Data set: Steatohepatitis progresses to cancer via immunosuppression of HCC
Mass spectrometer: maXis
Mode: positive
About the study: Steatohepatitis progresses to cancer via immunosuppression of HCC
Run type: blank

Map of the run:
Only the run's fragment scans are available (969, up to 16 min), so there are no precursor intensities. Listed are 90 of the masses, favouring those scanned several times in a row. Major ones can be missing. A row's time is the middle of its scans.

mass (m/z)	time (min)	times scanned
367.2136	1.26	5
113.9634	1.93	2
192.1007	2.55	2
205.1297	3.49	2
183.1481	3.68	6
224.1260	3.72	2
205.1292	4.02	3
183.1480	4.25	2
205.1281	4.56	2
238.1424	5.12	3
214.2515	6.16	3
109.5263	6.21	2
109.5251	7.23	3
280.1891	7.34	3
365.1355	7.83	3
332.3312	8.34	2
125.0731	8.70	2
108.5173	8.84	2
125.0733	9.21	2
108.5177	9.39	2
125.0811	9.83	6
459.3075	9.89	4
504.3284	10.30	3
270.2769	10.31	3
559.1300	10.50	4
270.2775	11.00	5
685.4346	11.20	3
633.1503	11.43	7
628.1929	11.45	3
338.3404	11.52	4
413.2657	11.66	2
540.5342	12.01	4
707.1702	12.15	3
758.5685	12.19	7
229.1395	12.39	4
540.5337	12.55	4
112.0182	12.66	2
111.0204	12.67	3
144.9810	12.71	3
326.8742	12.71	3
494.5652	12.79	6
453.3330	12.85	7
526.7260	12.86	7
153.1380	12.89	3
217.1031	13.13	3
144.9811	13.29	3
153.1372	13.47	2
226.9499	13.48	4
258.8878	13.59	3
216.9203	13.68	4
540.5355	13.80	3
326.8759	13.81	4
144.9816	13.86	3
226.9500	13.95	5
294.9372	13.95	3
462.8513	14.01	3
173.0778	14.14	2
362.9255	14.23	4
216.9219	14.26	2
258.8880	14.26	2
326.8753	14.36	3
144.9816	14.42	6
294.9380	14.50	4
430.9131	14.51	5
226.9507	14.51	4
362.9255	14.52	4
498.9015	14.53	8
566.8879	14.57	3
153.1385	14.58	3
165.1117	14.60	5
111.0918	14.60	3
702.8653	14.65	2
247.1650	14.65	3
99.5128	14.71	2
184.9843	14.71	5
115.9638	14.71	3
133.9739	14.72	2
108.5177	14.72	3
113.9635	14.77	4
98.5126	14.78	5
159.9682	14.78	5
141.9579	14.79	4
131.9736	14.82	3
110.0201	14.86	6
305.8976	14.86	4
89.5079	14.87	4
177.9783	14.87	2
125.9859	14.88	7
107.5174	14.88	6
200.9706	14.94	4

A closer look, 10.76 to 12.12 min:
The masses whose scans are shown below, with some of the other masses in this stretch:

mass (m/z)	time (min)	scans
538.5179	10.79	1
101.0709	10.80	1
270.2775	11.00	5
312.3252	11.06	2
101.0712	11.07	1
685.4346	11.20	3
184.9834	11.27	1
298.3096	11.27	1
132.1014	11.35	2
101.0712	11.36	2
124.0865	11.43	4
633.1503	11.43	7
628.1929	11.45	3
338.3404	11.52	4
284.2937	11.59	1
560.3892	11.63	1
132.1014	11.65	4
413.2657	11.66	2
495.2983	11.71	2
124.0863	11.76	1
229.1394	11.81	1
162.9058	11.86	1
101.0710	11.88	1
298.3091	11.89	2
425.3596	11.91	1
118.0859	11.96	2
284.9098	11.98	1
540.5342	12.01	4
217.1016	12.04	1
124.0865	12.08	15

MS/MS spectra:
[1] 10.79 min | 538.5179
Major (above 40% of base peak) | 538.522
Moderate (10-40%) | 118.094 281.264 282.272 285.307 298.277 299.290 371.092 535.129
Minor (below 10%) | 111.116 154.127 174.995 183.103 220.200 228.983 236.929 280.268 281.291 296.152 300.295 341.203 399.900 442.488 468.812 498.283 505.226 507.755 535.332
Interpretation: Best ion formula, uncertain: C34H68NO3+. This spectrum alone may not be enough to confirm it.

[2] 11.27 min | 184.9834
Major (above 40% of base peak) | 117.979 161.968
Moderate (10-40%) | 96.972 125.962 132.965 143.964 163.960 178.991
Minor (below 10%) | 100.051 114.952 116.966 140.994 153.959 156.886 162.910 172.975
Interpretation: Likely inorganic or metal-containing ion. This scan alone may not settle the call. Confidence 0.70.

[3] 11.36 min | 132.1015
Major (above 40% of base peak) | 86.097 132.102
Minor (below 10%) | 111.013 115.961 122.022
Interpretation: Likely formula C6H13NO2 ([M+H]+, ion C6H14NO2+). Confidence 0.95. Likely class: Carboxylic acids and derivatives.
Fragment ions:
  132.102 C6H14NO2+ (precursor)
  86.097 C5H12N+
Chance of each structure for C6H13NO2 [M+H]+:
  0.26 Isoleucine, CCC(C)C(N)C(=O)O
  0.04 Leucine, CC(C)CC(N)C(=O)O
  0.70 none of these

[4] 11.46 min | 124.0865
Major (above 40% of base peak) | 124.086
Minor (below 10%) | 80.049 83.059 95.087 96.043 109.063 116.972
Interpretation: Composition C6H10N3+; not identified further. Confidence 0.92.
Fragment ions:
  124.086 C6H10N3+ (precursor)
  83.059 C4H7N2+
  80.049 C5H6N+

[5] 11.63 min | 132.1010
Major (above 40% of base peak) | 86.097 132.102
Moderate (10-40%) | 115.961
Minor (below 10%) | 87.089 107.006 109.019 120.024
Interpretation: Tentatively Leucine, CC(C)CC(N)C(=O)O or a related isomer (C6H13NO2, [M+H]+). Confidence 0.51. Likely class: Carboxylic acids and derivatives.
Fragment ions:
  132.102 C6H14NO2+ (precursor)
  86.097 C5H12N+

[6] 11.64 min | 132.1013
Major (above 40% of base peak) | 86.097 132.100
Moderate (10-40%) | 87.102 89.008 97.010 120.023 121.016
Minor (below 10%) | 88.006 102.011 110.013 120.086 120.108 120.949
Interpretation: Likely formula C6H13NO2 ([M+H]+, ion C6H14NO2+). Confidence 0.93. Likely class: Carboxylic acids and derivatives. This scan alone may not settle the call.
Fragment ions:
  132.100 C6H14NO2+ (precursor)
  86.097 C5H12N+
Chance of each structure for C6H13NO2 [M+H]+:
  0.47 Leucine, CC(C)CC(N)C(=O)O
  0.06 Isoleucine, CCC(C)C(N)C(=O)O
  0.47 none of these

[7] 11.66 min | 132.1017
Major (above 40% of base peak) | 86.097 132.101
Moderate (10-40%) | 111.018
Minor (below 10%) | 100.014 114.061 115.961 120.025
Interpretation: Tentatively Leucine, CC(C)CC(N)C(=O)O or a related isomer (C6H13NO2, [M+H]+). Confidence 0.58. Likely class: Carboxylic acids and derivatives. This scan alone may not settle the call.
Fragment ions:
  132.101 C6H14NO2+ (precursor)
  86.097 C5H12N+

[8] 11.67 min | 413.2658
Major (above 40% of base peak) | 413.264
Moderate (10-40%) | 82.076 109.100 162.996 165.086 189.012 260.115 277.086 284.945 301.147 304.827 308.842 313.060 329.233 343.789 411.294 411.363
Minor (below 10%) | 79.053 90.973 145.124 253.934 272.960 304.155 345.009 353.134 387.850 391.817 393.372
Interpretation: Best ion formula, uncertain: C24H38NaO4+. This scan alone may not settle the call. Much of the strong signal is not assigned to this ion.

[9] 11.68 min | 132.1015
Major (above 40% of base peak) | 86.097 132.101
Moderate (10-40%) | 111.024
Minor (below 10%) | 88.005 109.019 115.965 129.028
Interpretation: Tentatively Leucine, CC(C)CC(N)C(=O)O or a related isomer (C6H13NO2, [M+H]+). Confidence 0.51. Likely class: Carboxylic acids and derivatives.
Fragment ions:
  132.101 C6H14NO2+ (precursor)
  86.097 C5H12N+

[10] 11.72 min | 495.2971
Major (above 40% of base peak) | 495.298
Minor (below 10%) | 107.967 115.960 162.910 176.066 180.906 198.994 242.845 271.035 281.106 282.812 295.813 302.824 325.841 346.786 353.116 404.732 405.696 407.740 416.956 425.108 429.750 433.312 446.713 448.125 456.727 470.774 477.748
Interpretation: Best ion formula, uncertain: C29H45NaO3P+. This ion alone may not settle the call.

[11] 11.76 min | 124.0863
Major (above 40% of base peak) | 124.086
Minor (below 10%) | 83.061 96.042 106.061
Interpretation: Best ion formula, uncertain: C6H10N3+.

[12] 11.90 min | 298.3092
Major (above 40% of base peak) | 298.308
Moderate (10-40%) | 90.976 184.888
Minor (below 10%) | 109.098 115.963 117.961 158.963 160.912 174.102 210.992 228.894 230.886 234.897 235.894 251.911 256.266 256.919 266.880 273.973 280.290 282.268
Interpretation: Best ion formula, uncertain: C19H40NO+. This scan alone may not settle the call.

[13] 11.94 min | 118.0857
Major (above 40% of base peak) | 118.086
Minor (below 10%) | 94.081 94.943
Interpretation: Composition C5H12NO2+; not identified further. This scan alone may not settle the call.

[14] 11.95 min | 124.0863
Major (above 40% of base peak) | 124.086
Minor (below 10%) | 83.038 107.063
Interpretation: Composition C6H10N3+; not identified further. This scan alone may not settle the call.

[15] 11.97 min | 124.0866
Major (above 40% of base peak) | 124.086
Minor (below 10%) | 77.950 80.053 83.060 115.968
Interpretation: Composition C6H10N3+; not identified further.

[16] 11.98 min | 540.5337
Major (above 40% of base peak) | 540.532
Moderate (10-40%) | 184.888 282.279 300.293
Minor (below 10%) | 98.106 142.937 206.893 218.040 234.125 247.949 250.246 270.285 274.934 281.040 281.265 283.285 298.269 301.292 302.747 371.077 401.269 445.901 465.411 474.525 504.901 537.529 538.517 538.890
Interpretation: Best ion formula, uncertain: C34H70NO3+. This scan alone may not settle the call.

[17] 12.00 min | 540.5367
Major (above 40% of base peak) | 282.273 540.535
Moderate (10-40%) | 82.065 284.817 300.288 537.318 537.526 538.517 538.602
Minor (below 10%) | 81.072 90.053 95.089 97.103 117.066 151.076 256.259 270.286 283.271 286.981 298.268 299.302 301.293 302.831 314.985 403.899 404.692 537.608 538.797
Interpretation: Best ion formula, uncertain: C34H70NO3+. This scan alone may not settle the call.

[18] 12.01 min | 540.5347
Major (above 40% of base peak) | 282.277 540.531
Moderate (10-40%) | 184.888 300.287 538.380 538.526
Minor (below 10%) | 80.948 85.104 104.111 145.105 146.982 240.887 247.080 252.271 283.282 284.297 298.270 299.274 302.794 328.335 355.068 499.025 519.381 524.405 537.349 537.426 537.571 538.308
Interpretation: Best ion formula, uncertain: C34H70NO3+.

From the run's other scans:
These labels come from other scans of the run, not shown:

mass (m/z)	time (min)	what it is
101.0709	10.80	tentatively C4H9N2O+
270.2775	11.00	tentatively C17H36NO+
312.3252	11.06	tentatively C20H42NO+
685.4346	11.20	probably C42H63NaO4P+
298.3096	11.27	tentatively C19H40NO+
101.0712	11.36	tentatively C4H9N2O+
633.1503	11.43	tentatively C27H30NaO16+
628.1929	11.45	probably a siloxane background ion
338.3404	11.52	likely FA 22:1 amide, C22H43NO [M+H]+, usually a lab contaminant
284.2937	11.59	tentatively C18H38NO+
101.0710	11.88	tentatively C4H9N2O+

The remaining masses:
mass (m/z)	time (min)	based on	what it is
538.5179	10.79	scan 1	tentatively C34H68NO3+
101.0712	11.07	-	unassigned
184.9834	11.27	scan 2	probably an inorganic or metal-containing ion
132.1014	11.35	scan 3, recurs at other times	probably C6H13NO2 [M+H]+ (perhaps background, or a peak's tail)
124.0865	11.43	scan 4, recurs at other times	C6H10N3+ (perhaps background, or a peak's tail)
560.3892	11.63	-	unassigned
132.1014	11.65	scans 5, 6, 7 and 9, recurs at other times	tentatively Leucine or an isomer, C6H13NO2 [M+H]+ (perhaps background, or a peak's tail)
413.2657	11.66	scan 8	tentatively C24H38NaO4+ (the spectrum may be mixed)
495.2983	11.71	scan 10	tentatively C29H45NaO3P+
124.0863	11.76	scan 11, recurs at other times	tentatively C6H10N3+ (perhaps background, or a peak's tail)
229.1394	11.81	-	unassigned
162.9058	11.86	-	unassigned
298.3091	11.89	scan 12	tentatively C19H40NO+
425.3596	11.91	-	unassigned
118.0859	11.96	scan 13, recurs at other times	probably C5H12NO2+ (perhaps background, or a peak's tail)
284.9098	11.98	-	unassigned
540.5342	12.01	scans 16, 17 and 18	tentatively C34H70NO3+
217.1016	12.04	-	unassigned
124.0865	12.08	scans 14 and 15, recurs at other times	probably C6H10N3+ (perhaps background, or a peak's tail)